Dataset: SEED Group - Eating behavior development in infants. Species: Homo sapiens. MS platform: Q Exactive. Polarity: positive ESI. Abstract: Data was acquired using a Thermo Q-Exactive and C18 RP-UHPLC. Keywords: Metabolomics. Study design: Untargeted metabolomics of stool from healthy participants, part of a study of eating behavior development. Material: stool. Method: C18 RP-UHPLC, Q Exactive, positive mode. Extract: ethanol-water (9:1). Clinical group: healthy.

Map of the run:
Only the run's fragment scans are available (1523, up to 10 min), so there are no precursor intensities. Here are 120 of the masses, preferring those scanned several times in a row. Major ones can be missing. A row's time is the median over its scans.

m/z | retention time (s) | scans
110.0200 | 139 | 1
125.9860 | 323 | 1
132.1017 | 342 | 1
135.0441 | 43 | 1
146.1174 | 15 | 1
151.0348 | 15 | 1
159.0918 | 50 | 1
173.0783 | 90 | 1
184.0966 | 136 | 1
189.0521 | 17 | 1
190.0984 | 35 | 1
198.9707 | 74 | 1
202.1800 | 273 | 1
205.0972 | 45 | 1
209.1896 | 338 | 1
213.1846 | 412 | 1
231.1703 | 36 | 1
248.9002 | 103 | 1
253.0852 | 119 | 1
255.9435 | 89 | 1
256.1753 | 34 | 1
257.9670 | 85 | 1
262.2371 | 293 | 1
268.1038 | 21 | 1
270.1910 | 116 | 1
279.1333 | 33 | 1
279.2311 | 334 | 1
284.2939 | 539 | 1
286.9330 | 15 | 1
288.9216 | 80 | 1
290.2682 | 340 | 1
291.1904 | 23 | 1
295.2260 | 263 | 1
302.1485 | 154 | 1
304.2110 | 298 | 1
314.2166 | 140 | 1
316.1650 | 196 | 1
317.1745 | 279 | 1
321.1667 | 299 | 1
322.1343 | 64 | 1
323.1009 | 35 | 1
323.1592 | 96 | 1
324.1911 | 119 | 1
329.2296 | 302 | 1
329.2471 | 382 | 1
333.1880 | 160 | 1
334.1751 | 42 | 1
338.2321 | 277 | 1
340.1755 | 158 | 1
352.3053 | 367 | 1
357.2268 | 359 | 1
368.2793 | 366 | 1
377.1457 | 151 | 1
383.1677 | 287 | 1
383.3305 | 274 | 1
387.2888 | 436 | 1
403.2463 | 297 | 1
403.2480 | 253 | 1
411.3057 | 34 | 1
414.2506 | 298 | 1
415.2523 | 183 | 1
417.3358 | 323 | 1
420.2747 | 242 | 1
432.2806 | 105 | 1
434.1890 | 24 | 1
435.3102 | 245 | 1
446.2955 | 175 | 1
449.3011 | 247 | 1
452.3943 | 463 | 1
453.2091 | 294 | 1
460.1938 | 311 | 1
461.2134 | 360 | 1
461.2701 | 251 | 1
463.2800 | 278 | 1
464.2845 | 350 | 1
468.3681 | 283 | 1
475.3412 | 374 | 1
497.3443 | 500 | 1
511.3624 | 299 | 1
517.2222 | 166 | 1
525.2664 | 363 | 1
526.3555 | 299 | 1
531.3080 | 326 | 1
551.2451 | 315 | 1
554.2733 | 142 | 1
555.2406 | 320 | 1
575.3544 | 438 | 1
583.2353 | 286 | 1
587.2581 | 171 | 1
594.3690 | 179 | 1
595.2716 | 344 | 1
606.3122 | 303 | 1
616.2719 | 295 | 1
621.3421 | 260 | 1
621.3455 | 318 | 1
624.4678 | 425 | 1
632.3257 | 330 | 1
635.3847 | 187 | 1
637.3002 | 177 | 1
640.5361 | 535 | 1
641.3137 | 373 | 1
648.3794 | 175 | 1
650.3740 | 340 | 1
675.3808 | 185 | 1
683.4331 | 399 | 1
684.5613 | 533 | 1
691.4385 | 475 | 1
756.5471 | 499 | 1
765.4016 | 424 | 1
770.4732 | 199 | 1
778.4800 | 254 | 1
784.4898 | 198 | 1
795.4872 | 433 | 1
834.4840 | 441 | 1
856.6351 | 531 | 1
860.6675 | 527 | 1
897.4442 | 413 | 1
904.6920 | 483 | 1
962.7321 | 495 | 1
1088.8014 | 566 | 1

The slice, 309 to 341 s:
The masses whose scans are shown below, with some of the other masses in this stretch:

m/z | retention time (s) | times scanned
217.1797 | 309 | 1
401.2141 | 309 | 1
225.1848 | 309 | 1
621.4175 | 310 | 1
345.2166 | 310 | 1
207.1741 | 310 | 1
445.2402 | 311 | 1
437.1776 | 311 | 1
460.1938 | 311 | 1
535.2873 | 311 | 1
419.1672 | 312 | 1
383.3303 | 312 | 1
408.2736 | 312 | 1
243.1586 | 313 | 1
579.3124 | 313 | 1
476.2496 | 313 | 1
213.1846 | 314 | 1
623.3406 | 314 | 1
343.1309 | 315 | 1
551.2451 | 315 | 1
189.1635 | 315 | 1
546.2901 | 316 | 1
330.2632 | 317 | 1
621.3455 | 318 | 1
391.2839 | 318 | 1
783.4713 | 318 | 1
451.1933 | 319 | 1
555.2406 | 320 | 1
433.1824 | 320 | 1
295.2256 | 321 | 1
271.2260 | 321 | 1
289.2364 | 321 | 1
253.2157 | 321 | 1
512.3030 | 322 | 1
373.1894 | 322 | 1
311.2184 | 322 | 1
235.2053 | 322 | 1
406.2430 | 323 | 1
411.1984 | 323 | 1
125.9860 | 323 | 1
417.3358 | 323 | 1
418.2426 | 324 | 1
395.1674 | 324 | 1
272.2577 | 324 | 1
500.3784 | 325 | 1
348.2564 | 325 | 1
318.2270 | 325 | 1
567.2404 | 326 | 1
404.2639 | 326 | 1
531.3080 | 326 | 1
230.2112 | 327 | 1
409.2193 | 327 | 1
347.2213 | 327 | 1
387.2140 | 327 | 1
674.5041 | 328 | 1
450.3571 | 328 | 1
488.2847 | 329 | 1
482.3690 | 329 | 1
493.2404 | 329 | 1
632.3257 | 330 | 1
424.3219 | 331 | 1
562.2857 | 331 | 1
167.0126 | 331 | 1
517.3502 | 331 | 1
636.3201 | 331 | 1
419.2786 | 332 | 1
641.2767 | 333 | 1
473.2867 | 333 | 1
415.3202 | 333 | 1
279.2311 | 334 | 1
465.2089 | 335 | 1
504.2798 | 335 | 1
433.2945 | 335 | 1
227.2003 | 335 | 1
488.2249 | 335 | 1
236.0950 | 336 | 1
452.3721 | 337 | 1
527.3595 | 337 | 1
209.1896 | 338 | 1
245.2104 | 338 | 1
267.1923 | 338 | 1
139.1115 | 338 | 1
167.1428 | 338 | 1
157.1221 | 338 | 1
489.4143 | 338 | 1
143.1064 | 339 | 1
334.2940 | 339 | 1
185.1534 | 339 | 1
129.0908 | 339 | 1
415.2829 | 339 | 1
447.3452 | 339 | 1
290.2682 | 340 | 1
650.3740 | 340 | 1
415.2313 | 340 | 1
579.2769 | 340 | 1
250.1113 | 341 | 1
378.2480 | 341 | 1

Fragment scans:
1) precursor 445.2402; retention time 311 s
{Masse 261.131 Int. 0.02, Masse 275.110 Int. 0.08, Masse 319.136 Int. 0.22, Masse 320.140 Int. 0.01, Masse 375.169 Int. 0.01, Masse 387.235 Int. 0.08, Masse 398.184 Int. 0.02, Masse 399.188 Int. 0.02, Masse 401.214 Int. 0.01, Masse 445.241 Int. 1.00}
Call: Ion C20H38NaO9+, likely [M+Na]+ of C20H38O9; structure open. Estimated probability 0.97.
Annotated peaks:
  261.131 C10H22NaO6+
  275.110 C10H20NaO7+
  319.136 C12H24NaO8+
  387.235 C18H36NaO7+ (C2H2O2 lost)
  401.214 C18H34NaO8+ (C2H4O lost)
  445.241 precursor
Ranked candidates for C20H38O9 [M+Na]+:
  CCCCCCCC(=O)OCCOCCOCCOCCOCCOCC(=O)O: 0.45
  CCCCC(CC)C(=O)OCCOCCOCCOCCOCCOCC(=O)O: 0.26
  other: 0.29

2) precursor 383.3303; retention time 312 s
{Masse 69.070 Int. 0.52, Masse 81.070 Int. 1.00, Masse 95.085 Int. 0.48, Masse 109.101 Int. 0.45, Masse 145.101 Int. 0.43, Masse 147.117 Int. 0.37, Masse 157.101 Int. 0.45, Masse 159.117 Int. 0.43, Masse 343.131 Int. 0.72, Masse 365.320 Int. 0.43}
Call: The ion is C27H43O+. Estimated probability 1.00.
Annotated peaks:
  69.070 C5H9+
  81.070 C6H9+
  95.085 C7H11+
  109.101 C8H13+
  145.101 C11H13+
  147.117 C11H15+
  157.101 C12H13+
  159.117 C12H15+
  365.320 C27H41+ (H2O lost)

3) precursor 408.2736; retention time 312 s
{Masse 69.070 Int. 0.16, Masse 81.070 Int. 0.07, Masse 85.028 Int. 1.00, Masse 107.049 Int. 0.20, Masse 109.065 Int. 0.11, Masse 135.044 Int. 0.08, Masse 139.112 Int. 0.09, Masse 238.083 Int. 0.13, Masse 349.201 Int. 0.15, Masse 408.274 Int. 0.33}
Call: [M+H]+ of CAR 16:4;O, C23H37NO5 (rule-based lipid annotation).
Annotated peaks:
  69.070 C5H9+
  81.070 C6H9+
  85.028 C4H5O2+
  107.049 C7H7O+
  109.065 C7H9O+
  135.044 C8H7O2+
  139.112 C9H15O+
  238.083 C12H14O5+•
  349.201 C20H29O5+ (C3H9N lost)
  408.274 precursor

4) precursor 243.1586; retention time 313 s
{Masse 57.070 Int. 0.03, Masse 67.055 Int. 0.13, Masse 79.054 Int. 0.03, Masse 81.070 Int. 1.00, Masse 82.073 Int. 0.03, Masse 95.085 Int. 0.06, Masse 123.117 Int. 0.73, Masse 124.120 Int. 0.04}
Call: Ion C13H23O4+, likely [M+H]+ of C13H22O4; structure open. Estimated probability 0.94.
Annotated peaks:
  67.055 C5H7+
  81.070 C6H9+
  95.085 C7H11+
  123.117 C9H15+

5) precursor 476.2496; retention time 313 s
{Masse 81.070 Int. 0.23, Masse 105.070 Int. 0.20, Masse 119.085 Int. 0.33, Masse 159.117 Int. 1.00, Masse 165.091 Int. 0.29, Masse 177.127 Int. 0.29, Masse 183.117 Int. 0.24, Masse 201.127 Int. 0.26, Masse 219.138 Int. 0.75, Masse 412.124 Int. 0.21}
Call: Ion C22H38NO10+, likely [M+NH4]+ of C22H34O10; structure open. Estimated probability 0.97.
Annotated peaks:
  81.070 C6H9+
  105.070 C8H9+
  119.085 C9H11+
  159.117 C12H15+
  165.091 C10H13O2+
  177.127 C12H17O+
  183.117 C14H15+
  201.127 C14H17O+
  219.138 C14H19O2+

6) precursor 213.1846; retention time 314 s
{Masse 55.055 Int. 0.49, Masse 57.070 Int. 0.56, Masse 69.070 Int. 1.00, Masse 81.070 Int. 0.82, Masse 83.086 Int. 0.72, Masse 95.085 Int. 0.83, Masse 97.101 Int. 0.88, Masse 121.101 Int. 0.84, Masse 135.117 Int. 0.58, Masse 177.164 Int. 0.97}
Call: The ion is C13H25O2+. Estimated probability 1.00.
Annotated peaks:
  55.055 C4H7+
  57.070 C4H9+
  69.070 C5H9+
  81.070 C6H9+
  83.086 C6H11+
  95.085 C7H11+
  97.101 C7H13+
  135.117 C10H15+
  177.164 C13H21+ (2 H2O lost)
Ranked candidates:
  13-Hydroxytridecanoic acid, O=C(O)CCCCCCCCCCCCO as [M+H-H2O]+: 0.04
  delta-Tridecalactone, CCCCCCCCC1CCCC(=O)O1 as [M+H]+: 0.04
  8-hydroxytridecanoic acid, CCCCCC(O)CCCCCCC(=O)O as [M+H-H2O]+: 0.03
  other: 0.89

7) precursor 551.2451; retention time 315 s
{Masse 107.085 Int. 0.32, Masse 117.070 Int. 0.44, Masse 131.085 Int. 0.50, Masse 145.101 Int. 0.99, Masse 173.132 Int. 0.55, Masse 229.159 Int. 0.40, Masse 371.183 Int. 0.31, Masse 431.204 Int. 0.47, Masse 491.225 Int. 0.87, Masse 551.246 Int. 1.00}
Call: Ion C26H40NaO11+, likely [M+Na]+ of C26H40O11; structure open. Estimated probability 0.99.
Annotated peaks:
  107.085 C8H11+
  117.070 C9H9+
  131.085 C10H11+
  145.101 C11H13+
  173.132 C13H17+
  229.159 C16H21O+
  371.183 C20H28NaO5+
  431.204 C22H32NaO7+
  491.225 C24H36NaO9+ (C2H4O2 lost)
  551.246 precursor

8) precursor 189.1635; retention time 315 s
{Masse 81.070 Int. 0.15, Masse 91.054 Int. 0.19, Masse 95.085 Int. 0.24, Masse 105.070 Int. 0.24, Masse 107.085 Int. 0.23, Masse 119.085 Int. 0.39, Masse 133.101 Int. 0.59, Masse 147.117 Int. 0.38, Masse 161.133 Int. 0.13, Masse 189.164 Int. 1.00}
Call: The ion is C14H21+. Estimated probability 1.00.
Annotated peaks:
  81.070 C6H9+
  91.054 C7H7+ (C7H14 lost)
  95.085 C7H11+ (C7H10 lost)
  105.070 C8H9+ (C6H12 lost)
  107.085 C8H11+ (C6H10 lost)
  119.085 C9H11+ (C5H10 lost)
  147.117 C11H15+ (C3H6 lost)
  161.133 C12H17+ (C2H4 lost)
  189.164 precursor
Ranked candidates for C14H22O [M+H-H2O]+:
  C=C(C)C1CCC2(C)CCC(O)C=C2C1: 0.09
  CC1(O)CCC2C=CCC3C(C21)C3(C)C (in silico): 0.03
  CC1=CC2(C=CC(C)O2)C(C(C)C)CC1: 0.03
  other: 0.85

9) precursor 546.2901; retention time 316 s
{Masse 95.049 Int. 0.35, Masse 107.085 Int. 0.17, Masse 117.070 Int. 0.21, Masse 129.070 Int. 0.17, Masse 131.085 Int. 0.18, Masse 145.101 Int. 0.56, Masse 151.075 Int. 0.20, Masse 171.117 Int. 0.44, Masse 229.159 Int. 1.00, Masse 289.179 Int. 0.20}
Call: Elutes with scan 7, and together they fit one molecule, C26H40O11, as [M+Na]+ there and [M+NH4]+ here. The ion is then C26H44NO11+.
Annotated peaks:
  95.049 C6H7O+
  107.085 C8H11+
  117.070 C9H9+
  129.070 C10H9+
  131.085 C10H11+
  145.101 C11H13+
  151.075 C9H11O2+
  171.117 C13H15+
  229.159 C16H21O+
  289.179 C18H25O3+

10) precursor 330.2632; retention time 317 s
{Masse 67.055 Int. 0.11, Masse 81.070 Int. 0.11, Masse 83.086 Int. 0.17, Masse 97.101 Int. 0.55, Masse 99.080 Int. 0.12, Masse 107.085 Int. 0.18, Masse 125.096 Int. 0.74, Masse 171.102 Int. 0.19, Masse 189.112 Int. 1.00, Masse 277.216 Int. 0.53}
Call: The ion is C18H36NO4+. Estimated probability 1.00. Class: Fatty Acyls.
Annotated peaks:
  67.055 C5H7+
  81.070 C6H9+
  83.086 C6H11+
  97.101 C7H13+
  99.080 C6H11O+
  107.085 C8H11+
  125.096 C8H13O+
  171.102 C9H15O3+
  189.112 C9H17O4+
  277.216 C18H29O2+ (2 H2O + NH3 lost)

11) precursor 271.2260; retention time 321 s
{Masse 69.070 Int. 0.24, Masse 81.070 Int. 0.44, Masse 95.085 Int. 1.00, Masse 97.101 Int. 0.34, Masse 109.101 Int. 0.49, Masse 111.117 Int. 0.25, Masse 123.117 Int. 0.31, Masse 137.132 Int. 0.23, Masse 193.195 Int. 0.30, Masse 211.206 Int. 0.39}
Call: The ion is C16H31O3+. Estimated probability 1.00.
Annotated peaks:
  69.070 C5H9+
  81.070 C6H9+
  95.085 C7H11+
  97.101 C7H13+
  109.101 C8H13+
  111.117 C8H15+
  123.117 C9H15+
  137.132 C10H17+
  193.195 C14H25+ (C2H6O3 lost)
  211.206 C14H27O+ (C2H4O2 lost)

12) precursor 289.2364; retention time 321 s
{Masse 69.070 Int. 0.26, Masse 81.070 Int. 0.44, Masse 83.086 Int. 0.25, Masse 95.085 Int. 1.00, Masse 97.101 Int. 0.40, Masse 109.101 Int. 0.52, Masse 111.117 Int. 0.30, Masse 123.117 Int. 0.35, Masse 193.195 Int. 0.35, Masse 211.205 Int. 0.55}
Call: Ion C16H33O4+, likely [M+H]+ of C16H32O4; structure open. Estimated probability 0.95.
Annotated peaks:
  69.070 C5H9+
  81.070 C6H9+
  83.086 C6H11+
  95.085 C7H11+
  97.101 C7H13+
  109.101 C8H13+
  111.117 C8H15+
  123.117 C9H15+
  193.195 C14H25+
  211.205 C14H27O+ (C2H6O3 lost)

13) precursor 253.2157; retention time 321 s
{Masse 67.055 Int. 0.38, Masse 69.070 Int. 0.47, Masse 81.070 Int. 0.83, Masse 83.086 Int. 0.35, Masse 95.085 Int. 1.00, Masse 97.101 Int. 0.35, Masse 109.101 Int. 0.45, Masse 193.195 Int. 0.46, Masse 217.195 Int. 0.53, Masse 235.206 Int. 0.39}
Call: Elutes with scan 12, and the two masses fit one molecule, C16H32O4, as [M+H]+ there and [M+H-2H2O]+ here. So this ion is probably C16H29O2+.
Annotated peaks:
  67.055 C5H7+
  69.070 C5H9+
  81.070 C6H9+
  83.086 C6H11+
  95.085 C7H11+
  97.101 C7H13+
  109.101 C8H13+
  193.195 C14H25+ (C2H4O2 lost)
  217.195 C16H25+ (2 H2O lost)
  235.206 C16H27O+ (H2O lost)

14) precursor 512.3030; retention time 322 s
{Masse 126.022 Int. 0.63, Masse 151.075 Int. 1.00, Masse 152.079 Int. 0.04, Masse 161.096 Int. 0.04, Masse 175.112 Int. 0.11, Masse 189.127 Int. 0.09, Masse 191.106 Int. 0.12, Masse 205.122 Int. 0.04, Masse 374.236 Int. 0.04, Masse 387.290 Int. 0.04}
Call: Ion C27H46NO6S+, likely [M+H]+ of C27H45NO6S; structure open. Estimated probability 0.84.
Annotated peaks:
  126.022 C2H8NO3S+
  151.075 C9H11O2+
  161.096 C11H13O+
  175.112 C12H15O+
  189.127 C13H17O+
  191.106 C12H15O2+
  374.236 C19H36NO4S+
  387.290 C25H39O3+
Ranked candidates for C27H45NO6S [M+H]+:
  Cc1c(O)cc2c(c1C)OC(C)(CCCC(C)CCCC(C)CCC(=O)NCCS(=O)(=O)O)CC2 (in silico): 0.17
  other: 0.83

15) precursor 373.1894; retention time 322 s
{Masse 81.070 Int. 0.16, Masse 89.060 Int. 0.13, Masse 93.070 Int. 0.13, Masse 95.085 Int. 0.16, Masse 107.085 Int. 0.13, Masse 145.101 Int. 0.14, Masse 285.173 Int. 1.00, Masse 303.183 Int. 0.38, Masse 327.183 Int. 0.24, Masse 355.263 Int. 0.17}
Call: Fragments with one fitting formula: 145.101 C11H13+, 107.085 C8H11+, 95.085 C7H11+, 93.070 C7H9+, 89.060 C4H9O2+, 81.070 C6H9+.

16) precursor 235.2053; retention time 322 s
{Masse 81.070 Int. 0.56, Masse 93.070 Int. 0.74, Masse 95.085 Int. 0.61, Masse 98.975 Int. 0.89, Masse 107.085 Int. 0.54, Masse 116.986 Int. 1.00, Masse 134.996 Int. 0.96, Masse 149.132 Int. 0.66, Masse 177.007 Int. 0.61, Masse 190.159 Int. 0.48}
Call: Ion formula probably C16H27O+. Some main peaks are unassigned, so the spectrum may be mixed.

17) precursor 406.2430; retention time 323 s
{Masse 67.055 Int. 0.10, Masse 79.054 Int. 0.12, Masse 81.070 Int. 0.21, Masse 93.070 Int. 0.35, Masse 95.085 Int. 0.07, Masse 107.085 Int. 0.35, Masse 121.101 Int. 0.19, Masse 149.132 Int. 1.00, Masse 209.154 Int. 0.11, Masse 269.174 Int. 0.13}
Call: Ion C19H36NO8+, likely [M+NH4]+ of C19H32O8; structure open. Estimated probability 1.00.
Annotated peaks:
  67.055 C5H7+
  79.054 C6H7+
  81.070 C6H9+
  93.070 C7H9+
  95.085 C7H11+
  107.085 C8H11+
  121.101 C9H13+
  149.132 C11H17+
  209.154 C13H21O2+
  269.174 C15H25O4+

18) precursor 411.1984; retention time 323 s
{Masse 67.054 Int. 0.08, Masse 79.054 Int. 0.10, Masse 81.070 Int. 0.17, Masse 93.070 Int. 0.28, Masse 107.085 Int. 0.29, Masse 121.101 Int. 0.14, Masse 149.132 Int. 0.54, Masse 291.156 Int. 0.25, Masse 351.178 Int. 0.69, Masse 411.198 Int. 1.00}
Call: Comes out with scan 17, and the two masses fit one molecule, C19H32O8, as [M+NH4]+ there and [M+Na]+ here. So this ion is probably C19H32NaO8+.
Annotated peaks:
  67.054 C5H7+
  79.054 C6H7+
  81.070 C6H9+
  93.070 C7H9+
  107.085 C8H11+
  121.101 C9H13+
  149.132 C11H17+
  291.156 C15H24NaO4+
  351.178 C17H28NaO6+ (C2H4O2 lost)
  411.198 precursor

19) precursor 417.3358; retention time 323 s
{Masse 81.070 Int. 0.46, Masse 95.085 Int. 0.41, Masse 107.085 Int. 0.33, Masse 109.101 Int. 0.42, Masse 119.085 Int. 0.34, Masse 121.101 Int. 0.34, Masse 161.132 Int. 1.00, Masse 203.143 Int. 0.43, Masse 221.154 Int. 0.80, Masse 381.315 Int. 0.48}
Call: Level 3: related to the [M+H-H2O]+ ion of 24-oxocholesterol (LMST01010133), CC(C)C(=O)CCC(C)C1CCC2C3CC=C4CC(O)CCC4(C)C3CCC12C, with +H2O2 (+34.0055 Da). That gives C27H45O3+. The formula is firmer than the structure.
Annotated peaks:
  81.070 C6H9+
  95.085 C7H11+
  107.085 C8H11+
  109.101 C8H13+
  119.085 C9H11+
  121.101 C9H13+
  161.132 C12H17+
  221.154 C14H21O2+

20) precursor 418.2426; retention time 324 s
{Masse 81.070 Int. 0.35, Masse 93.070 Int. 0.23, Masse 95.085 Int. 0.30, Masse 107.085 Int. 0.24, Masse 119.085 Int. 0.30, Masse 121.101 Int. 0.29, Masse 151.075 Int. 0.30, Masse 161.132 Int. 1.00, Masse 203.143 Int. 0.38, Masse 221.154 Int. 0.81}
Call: Ion C20H36NO8+, likely [M+NH4]+ of C20H32O8; structure open. Estimated probability 0.98.
Annotated peaks:
  81.070 C6H9+
  93.070 C7H9+
  95.085 C7H11+
  107.085 C8H11+
  119.085 C9H11+
  121.101 C9H13+
  151.075 C9H11O2+
  161.132 C12H17+
  203.143 C14H19O+
  221.154 C14H21O2+

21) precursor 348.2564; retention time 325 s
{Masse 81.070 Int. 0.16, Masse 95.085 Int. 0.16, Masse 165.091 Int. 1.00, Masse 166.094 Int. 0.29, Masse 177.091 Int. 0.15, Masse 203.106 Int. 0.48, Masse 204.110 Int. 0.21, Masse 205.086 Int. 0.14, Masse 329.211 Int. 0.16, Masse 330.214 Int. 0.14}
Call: Fragments with one fitting formula: 95.085 C7H11+, 81.070 C6H9+.

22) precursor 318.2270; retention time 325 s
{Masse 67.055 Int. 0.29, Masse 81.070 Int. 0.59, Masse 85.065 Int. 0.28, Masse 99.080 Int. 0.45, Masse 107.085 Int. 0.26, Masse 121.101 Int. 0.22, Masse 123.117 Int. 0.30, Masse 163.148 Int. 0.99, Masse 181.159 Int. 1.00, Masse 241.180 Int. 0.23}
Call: Ion C16H32NO5+, likely [M+NH4]+ of C16H28O5; structure open. Estimated probability 0.92.
Annotated peaks:
  67.055 C5H7+
  81.070 C6H9+
  85.065 C5H9O+
  99.080 C6H11O+
  107.085 C8H11+
  121.101 C9H13+
  123.117 C9H15+
  163.148 C12H19+
  181.159 C12H21O+
  241.180 C14H25O3+ (C2H7NO2 lost)

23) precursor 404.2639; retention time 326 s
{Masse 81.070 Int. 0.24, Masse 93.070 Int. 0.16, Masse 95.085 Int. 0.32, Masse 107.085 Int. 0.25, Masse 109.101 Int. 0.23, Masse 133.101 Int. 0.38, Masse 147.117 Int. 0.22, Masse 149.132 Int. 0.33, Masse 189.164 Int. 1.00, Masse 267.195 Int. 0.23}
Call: Ion C20H38NO7+, likely [M+NH4]+ of C20H34O7; structure open. Estimated probability 0.99.
Annotated peaks:
  81.070 C6H9+
  93.070 C7H9+
  95.085 C7H11+
  107.085 C8H11+
  109.101 C8H13+
  147.117 C11H15+
  149.132 C11H17+
  189.164 C14H21+
  267.195 C16H27O3+

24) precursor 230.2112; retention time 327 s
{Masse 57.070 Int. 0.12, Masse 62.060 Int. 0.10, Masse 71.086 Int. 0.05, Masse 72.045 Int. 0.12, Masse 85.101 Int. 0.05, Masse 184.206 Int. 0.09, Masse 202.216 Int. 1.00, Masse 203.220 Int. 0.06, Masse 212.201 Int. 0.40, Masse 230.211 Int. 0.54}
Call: Ion C13H28NO2+, likely [M+H]+ of C13H27NO2; structure open. Estimated probability 0.96.
Annotated peaks:
  57.070 C4H9+
  62.060 C2H8NO+
  71.086 C5H11+
  72.045 C3H6NO+
  85.101 C6H13+
  184.206 C12H26N+ (CH2O2 lost)
  202.216 C12H28NO+ (CO lost)
  212.201 C13H26NO+ (H2O lost)
  230.211 precursor

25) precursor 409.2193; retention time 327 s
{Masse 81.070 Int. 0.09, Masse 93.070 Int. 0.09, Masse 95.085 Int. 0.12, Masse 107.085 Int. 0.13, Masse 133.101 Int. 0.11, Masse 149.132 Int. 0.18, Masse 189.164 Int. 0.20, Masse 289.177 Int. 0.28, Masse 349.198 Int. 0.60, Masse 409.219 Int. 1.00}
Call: Appears at about the same time as scan 23, and together they fit one molecule, C20H34O7, as [M+NH4]+ there and [M+Na]+ here. The ion is then C20H34NaO7+.
Annotated peaks:
  81.070 C6H9+
  93.070 C7H9+
  95.085 C7H11+
  107.085 C8H11+
  149.132 C11H17+
  189.164 C14H21+
  289.177 C16H26NaO3+
  349.198 C18H30NaO5+ (C2H4O2 lost)
  409.219 precursor

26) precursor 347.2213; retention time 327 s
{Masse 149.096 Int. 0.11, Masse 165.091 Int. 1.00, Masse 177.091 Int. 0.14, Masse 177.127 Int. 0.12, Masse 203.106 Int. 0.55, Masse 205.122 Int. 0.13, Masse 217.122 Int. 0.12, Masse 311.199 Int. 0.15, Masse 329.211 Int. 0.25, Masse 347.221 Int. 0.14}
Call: Ion C21H31O4+, likely [M+H]+ of C21H30O4; structure open. Estimated probability 0.96.
Annotated peaks:
  149.096 C10H13O+
  165.091 C10H13O2+
  177.091 C11H13O2+
  177.127 C12H17O+
  203.106 C13H15O2+
  205.122 C13H17O2+
  217.122 C14H17O2+
  311.199 C21H27O2+ (2 H2O lost)
  329.211 C21H29O3+ (H2O lost)
  347.221 precursor
Ranked candidates for C21H30O4 [M+H]+:
  Cc1c(C)c2c(c(C)c1O)C=CC(C)(CCCC(C)CCC(=O)O)O2 (in silico): 0.13
  other: 0.87

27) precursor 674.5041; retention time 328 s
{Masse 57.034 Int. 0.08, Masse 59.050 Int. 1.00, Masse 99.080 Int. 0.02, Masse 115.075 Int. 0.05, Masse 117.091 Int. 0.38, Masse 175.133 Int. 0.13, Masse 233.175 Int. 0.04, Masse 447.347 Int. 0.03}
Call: Best structure, with high confidence: PPG (11), CC(O)COC(C)COC(C)COC(C)COC(C)COC(C)COC(C)COC(C)COC(C)COC(C)COC(C)CO (C33H68O12, [M+NH4]+). Estimated probability 0.94.
Annotated peaks:
  57.034 C3H5O+
  59.050 C3H7O+
  115.075 C6H11O2+
  117.091 C6H13O2+
  175.133 C9H19O3+
  233.175 C12H25O4+
Ranked candidates for C33H68O12 [M+NH4]+:
  PPG (11), CC(O)COC(C)COC(C)COC(C)COC(C)COC(C)COC(C)COC(C)COC(C)COC(C)COC(C)CO: 0.94
  other: 0.06

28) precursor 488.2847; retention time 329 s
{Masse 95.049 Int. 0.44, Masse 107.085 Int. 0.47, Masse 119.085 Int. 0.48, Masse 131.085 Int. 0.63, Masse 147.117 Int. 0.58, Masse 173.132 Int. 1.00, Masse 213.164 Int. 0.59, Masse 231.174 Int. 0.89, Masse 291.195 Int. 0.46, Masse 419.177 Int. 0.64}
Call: Ion C24H42NO9+, likely [M+NH4]+ of C24H38O9; structure open. Estimated probability 0.97.
Annotated peaks:
  95.049 C6H7O+
  107.085 C8H11+
  119.085 C9H11+
  131.085 C10H11+
  147.117 C11H15+
  173.132 C13H17+
  213.164 C16H21+
  231.174 C16H23O+
  291.195 C18H27O3+

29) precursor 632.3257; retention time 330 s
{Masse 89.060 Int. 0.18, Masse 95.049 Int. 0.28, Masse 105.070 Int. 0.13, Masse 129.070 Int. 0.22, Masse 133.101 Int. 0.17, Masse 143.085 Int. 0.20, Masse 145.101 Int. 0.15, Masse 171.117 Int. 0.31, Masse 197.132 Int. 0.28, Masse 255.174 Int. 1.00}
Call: Ion C30H50NO13+, likely [M+NH4]+ of C30H46O13; structure open. Estimated probability 0.96.
Annotated peaks:
  89.060 C4H9O2+
  95.049 C6H7O+
  105.070 C8H9+
  129.070 C10H9+
  143.085 C11H11+
  145.101 C11H13+
  171.117 C13H15+
  197.132 C15H17+
  255.174 C18H23O+

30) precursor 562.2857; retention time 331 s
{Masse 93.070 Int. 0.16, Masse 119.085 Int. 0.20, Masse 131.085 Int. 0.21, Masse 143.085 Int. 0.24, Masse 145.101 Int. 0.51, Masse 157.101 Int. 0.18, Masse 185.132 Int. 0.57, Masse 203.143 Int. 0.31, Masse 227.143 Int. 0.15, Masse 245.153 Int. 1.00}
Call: Ion C26H44NO12+, likely [M+NH4]+ of C26H40O12; structure open. Estimated probability 0.99.
Annotated peaks:
  93.070 C7H9+
  119.085 C9H11+
  131.085 C10H11+
  143.085 C11H11+
  145.101 C11H13+
  157.101 C12H13+
  185.132 C14H17+
  203.143 C14H19O+
  227.143 C16H19O+
  245.153 C16H21O2+

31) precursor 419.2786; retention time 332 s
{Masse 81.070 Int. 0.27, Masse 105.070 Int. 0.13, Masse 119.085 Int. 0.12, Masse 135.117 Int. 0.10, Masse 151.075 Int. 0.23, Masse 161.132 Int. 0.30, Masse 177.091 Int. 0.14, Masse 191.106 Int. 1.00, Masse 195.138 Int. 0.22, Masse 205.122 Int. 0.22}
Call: The ion is C25H39O5+. Estimated probability 0.99.
Annotated peaks:
  81.070 C6H9+
  105.070 C8H9+
  119.085 C9H11+
  135.117 C10H15+
  151.075 C9H11O2+
  161.132 C12H17+
  177.091 C11H13O2+
  191.106 C12H15O2+
  195.138 C12H19O2+
  205.122 C13H17O2+

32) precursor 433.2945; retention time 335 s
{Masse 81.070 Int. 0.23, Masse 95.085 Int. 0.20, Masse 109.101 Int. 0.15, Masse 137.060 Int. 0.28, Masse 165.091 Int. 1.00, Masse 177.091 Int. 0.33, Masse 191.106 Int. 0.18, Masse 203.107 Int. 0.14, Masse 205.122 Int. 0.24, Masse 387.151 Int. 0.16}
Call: The ion is C26H41O5+. Estimated probability 0.99.
Annotated peaks:
  81.070 C6H9+
  95.085 C7H11+
  109.101 C8H13+
  137.060 C8H9O2+
  165.091 C10H13O2+
  177.091 C11H13O2+
  191.106 C12H15O2+
  203.107 C13H15O2+
  205.122 C13H17O2+

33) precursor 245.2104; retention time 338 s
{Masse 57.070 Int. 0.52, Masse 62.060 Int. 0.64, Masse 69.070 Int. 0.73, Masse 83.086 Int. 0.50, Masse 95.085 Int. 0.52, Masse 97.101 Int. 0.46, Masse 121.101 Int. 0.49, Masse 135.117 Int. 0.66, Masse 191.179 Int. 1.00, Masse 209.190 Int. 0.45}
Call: Ion C14H29O3+, likely [M+H]+ of C14H28O3; structure open. Estimated probability 0.98.
Annotated peaks:
  57.070 C4H9+
  69.070 C5H9+
  83.086 C6H11+
  95.085 C7H11+
  97.101 C7H13+
  121.101 C9H13+
  191.179 C14H23+ (3 H2O lost)
  209.190 C14H25O+ (2 H2O lost)
Ranked candidates for C14H28O3 [M+H]+:
  14-hydroxytetradecanoate, O=C(O)CCCCCCCCCCCCCO: 0.18
  hydroxytetradecanoate, CCCCCCCCCCCC(O)CC(=O)O: 0.06
  other: 0.76

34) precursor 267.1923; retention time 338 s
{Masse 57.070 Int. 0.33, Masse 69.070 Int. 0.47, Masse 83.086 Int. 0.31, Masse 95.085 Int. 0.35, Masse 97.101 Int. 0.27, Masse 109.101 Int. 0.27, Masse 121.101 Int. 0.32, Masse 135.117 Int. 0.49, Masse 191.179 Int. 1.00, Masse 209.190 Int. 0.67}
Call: Comes out with scan 33, and together they fit one molecule, C14H28O3, as [M+H]+ there and [M+Na]+ here. The ion is then C14H28NaO3+.
Annotated peaks:
  57.070 C4H9+
  69.070 C5H9+
  83.086 C6H11+
  95.085 C7H11+
  97.101 C7H13+
  109.101 C8H13+
  121.101 C9H13+
  135.117 C10H15+
  191.179 C14H23+
  209.190 C14H25O+

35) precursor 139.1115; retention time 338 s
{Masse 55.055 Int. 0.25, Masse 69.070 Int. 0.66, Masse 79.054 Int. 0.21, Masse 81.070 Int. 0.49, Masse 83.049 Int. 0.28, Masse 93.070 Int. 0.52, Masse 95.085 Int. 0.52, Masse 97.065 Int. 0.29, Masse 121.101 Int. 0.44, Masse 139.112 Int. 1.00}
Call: The ion is C9H15O+. Estimated probability 1.00.
Annotated peaks:
  55.055 C4H7+ (C5H8O lost)
  69.070 C5H9+ (C4H6O lost)
  79.054 C6H7+ (C3H8O lost)
  81.070 C6H9+ (C3H6O lost)
  83.049 C5H7O+ (C4H8 lost)
  93.070 C7H9+ (C2H6O lost)
  95.085 C7H11+ (C2H4O lost)
  97.065 C6H9O+ (C3H6 lost)
  121.101 C9H13+ (H2O lost)
  139.112 precursor

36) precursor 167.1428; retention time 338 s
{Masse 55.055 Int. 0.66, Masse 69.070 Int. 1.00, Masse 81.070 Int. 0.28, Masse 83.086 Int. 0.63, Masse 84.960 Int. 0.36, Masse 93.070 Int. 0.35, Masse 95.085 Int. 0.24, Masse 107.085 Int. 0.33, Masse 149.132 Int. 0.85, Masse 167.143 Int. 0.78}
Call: The ion is C11H19O+. Estimated probability 1.00.
Annotated peaks:
  55.055 C4H7+
  69.070 C5H9+ (C6H10O lost)
  81.070 C6H9+ (C5H10O lost)
  83.086 C6H11+ (C5H8O lost)
  93.070 C7H9+ (C4H10O lost)
  95.085 C7H11+ (C4H8O lost)
  107.085 C8H11+ (C3H8O lost)
  149.132 C11H17+ (H2O lost)
  167.143 precursor

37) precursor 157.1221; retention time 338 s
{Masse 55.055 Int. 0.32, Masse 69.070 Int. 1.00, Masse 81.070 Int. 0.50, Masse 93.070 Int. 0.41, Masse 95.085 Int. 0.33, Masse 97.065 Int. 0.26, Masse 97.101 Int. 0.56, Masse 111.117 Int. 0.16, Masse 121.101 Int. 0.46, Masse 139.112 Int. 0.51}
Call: [M+H]+ of C9H16O2; a weak lead is Delta-nonalactone, CCCCC1CCCC(=O)O1 or something close to it. Estimated probability 0.50.
Annotated peaks:
  55.055 C4H7+
  69.070 C5H9+ (C4H8O2 lost)
  81.070 C6H9+ (C3H8O2 lost)
  93.070 C7H9+
  95.085 C7H11+ (C2H6O2 lost)
  97.065 C6H9O+ (C3H8O lost)
  97.101 C7H13+ (C2H4O2 lost)
  111.117 C8H15+ (CH2O2 lost)
  121.101 C9H13+ (2 H2O lost)
  139.112 C9H15O+ (H2O lost)
Ranked candidates for C9H16O2 [M+H]+:
  Delta-nonalactone, CCCCC1CCCC(=O)O1: 0.28
  -Nonanolactone, CCCCCC1CCC(=O)O1: 0.14
  3-Methyl-4-octanolide, CCCCC1OC(=O)CC1C: 0.05
  4-Hydroxynonenal, CCCCCC(O)C=CC=O: 0.03
  other: 0.50

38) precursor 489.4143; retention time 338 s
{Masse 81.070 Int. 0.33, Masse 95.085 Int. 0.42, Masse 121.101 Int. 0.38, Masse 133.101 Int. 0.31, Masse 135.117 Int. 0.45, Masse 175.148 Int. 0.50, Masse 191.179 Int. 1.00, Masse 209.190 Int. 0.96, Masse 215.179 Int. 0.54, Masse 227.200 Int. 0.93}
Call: Elutes with scan 33, and together they fit one molecule, C14H28O3, as [M+H]+ there and [2M+H]+ here. Without that clue: Formula candidates: C28H57O6+ 0.88. If right, neutral C28H56O6, [M+H]+. If C28H57O6+: fragments: 227.200 C14H27O2+, 215.179 C16H23+, 209.190 C14H25O+, 191.179 C14H23+, 175.148 C13H19+, 135.117 C10H15+, 121.101 C9H13+, 95.085 C7H11+, 81.070 C6H9+.

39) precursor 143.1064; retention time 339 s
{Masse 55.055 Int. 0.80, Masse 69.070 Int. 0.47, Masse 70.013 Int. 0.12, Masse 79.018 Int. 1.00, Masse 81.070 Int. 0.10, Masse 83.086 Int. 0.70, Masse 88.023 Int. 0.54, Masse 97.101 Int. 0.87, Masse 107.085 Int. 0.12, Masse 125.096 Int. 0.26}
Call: Ion C8H15O2+, likely [M+H]+ of C8H14O2; structure open. Estimated probability 0.83.
Annotated peaks:
  55.055 C4H7+ (C4H8O2 lost)
  69.070 C5H9+ (C3H6O2 lost)
  81.070 C6H9+ (C2H6O2 lost)
  83.086 C6H11+ (C2H4O2 lost)
  97.101 C7H13+ (CH2O2 lost)
  107.085 C8H11+ (2 H2O lost)
  125.096 C8H13O+ (H2O lost)

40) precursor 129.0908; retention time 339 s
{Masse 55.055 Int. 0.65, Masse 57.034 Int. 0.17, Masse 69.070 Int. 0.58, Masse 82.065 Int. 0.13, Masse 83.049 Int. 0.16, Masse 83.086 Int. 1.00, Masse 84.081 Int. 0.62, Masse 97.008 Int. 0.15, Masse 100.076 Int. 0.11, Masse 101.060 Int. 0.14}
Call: Losses from the precursor: C2H4 to 101.060, CH2O2 to 83.086, C2H6O to 83.049, C2H4O2 to 69.070. Fragments with one fitting formula: 101.060 C5H9O2+, 100.076 C5H10NO+, 84.081 C5H10N+, 83.086 C6H11+, 83.049 C5H7O+, 82.065 C5H8N+, 69.070 C5H9+, 57.034 C3H5O+, 55.055 C4H7+.

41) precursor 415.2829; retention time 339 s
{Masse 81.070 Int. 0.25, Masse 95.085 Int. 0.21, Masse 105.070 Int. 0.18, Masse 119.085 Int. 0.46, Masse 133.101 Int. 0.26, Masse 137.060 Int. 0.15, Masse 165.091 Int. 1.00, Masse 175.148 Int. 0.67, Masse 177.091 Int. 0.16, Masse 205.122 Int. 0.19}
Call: Ion C24H40NaO4+, likely [M+Na]+ of C24H40O4; structure open. Estimated probability 0.93.
Annotated peaks:
  81.070 C6H9+
  95.085 C7H11+
  105.070 C8H9+
  119.085 C9H11+
  137.060 C8H9O2+
  165.091 C10H13O2+
  175.148 C13H19+
  177.091 C11H13O2+
  205.122 C13H17O2+

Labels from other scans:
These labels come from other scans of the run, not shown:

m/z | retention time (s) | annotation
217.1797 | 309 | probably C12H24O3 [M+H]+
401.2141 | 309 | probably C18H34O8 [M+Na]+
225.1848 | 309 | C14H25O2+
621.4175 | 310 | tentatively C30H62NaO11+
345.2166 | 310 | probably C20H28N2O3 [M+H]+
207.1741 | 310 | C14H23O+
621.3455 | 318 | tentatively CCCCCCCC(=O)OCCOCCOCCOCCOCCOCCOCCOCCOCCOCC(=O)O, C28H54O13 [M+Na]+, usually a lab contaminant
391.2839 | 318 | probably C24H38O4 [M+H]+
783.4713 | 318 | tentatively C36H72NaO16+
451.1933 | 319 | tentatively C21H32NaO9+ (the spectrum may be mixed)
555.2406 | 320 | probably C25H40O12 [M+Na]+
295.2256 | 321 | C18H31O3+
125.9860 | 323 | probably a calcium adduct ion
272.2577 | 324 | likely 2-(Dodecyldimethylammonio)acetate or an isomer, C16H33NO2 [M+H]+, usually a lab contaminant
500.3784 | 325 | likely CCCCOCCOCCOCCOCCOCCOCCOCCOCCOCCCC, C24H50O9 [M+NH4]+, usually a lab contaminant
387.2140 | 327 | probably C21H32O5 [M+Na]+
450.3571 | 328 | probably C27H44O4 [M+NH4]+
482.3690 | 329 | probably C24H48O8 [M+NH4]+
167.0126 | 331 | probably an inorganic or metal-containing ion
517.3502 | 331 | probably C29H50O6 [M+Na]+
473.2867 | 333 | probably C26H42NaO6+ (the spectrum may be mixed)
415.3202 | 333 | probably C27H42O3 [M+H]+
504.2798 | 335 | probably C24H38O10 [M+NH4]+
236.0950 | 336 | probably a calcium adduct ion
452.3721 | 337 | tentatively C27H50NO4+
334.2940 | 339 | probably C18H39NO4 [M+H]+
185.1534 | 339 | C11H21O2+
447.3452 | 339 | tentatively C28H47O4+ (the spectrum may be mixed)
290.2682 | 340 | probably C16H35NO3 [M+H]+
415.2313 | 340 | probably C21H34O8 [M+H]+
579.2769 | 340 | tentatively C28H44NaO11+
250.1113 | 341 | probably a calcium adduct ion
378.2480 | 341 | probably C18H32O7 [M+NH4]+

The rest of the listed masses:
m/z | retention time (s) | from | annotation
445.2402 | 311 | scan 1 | probably C20H38O9 [M+Na]+
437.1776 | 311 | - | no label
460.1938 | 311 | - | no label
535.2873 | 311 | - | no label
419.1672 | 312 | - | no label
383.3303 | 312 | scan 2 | C27H43O+
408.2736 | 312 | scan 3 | CAR 16:4;O, C23H37NO5 [M+H]+
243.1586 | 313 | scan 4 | probably C13H22O4 [M+H]+
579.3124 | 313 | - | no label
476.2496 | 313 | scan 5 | probably C22H34O10 [M+NH4]+
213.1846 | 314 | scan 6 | C13H25O2+
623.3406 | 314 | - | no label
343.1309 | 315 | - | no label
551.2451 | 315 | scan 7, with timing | probably [M+Na]+ of the molecule that gives 546.2901 (C26H40O11)
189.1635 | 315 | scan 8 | C14H21+
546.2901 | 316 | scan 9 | probably C26H40O11 [M+NH4]+
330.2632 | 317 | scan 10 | C18H36NO4+
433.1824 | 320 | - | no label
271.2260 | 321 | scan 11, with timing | probably [M+H-H2O]+ of the molecule that gives 289.2364 (C16H32O4)
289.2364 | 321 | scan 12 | probably C16H32O4 [M+H]+
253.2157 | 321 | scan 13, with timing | probably [M+H-2H2O]+ of the molecule that gives 289.2364 (C16H32O4)
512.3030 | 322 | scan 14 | probably C27H45NO6S [M+H]+
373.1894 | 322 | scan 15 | no label
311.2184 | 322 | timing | probably [M+Na]+ of the molecule that gives 289.2364 (C16H32O4)
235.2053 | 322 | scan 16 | tentatively C16H27O+ (the spectrum may be mixed)
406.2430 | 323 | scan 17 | probably C19H32O8 [M+NH4]+
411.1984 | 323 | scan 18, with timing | probably [M+Na]+ of the molecule that gives 406.2430 (C19H32O8)
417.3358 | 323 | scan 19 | C27H45O3+
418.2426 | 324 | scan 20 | probably C20H32O8 [M+NH4]+
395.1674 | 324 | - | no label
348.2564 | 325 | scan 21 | no label
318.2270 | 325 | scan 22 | probably C16H28O5 [M+NH4]+
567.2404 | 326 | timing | probably [M+Na]+ of the molecule that gives 562.2857 (C26H40O12)
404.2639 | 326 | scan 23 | probably C20H34O7 [M+NH4]+
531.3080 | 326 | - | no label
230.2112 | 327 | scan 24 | probably C13H27NO2 [M+H]+
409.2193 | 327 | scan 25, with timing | probably [M+Na]+ of the molecule that gives 404.2639 (C20H34O7)
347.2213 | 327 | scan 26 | probably C21H30O4 [M+H]+
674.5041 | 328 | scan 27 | PPG (11), C33H68O12 [M+NH4]+, usually a lab contaminant
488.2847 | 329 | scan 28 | probably C24H38O9 [M+NH4]+
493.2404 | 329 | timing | probably [M+Na]+ of the molecule that gives 488.2847 (C24H38O9)
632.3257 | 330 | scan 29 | probably C30H46O13 [M+NH4]+
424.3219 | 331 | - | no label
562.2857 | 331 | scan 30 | probably C26H40O12 [M+NH4]+
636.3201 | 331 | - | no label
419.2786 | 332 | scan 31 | C25H39O5+
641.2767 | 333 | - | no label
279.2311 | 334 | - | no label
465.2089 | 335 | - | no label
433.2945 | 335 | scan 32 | C26H41O5+
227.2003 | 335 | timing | probably [M+H-H2O]+ of the molecule that gives 245.2104 (C14H28O3)
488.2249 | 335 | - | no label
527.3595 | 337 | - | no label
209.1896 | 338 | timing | probably [M+H-2H2O]+ of the molecule that gives 245.2104 (C14H28O3)
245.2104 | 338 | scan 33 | probably C14H28O3 [M+H]+
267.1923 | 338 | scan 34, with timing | probably [M+Na]+ of the molecule that gives 245.2104 (C14H28O3)
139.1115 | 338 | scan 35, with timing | probably [M+H-H2O]+ of the molecule that gives 157.1221 (tentatively Delta-nonalactone or an isomer)
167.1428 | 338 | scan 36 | C11H19O+
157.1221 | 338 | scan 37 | tentatively Delta-nonalactone or an isomer, C9H16O2 [M+H]+
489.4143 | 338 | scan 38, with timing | probably [2M+H]+ of the molecule that gives 245.2104 (C14H28O3)
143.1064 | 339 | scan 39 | probably C8H14O2 [M+H]+
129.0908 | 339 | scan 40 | no label
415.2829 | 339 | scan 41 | probably C24H40O4 [M+Na]+
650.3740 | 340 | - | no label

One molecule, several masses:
- At 316 s, 2 masses probably come from one molecule, C26H40O11: 546.2901 [M+NH4]+ and 551.2451 [M+Na]+.
- At 321 s, 4 masses probably come from one molecule, C16H32O4: 289.2364 [M+H]+, 311.2184 [M+Na]+, 271.2260 [M+H-H2O]+ and 253.2157 [M+H-2H2O]+.
- At 323 s, 2 masses probably come from one molecule, C19H32O8: 406.2430 [M+NH4]+ and 411.1984 [M+Na]+.
- At 326 s, 2 masses probably come from one molecule, C20H34O7: 404.2639 [M+NH4]+ and 409.2193 [M+Na]+.
- At 329 s, 2 masses probably come from one molecule, C24H38O9: 488.2847 [M+NH4]+ and 493.2404 [M+Na]+.
- At 331 s, 2 masses probably come from one molecule, C26H40O12: 562.2857 [M+NH4]+ and 567.2404 [M+Na]+.
- At 338 s, 5 masses probably come from one molecule, C14H28O3: 245.2104 [M+H]+, 267.1923 [M+Na]+, 227.2003 [M+H-H2O]+, 209.1896 [M+H-2H2O]+ and 489.4143 [2M+H]+.
- At 338 s, 2 masses probably come from one molecule, tentatively Delta-nonalactone or an isomer (C9H16O2): 157.1221 [M+H]+ and 139.1115 [M+H-H2O]+.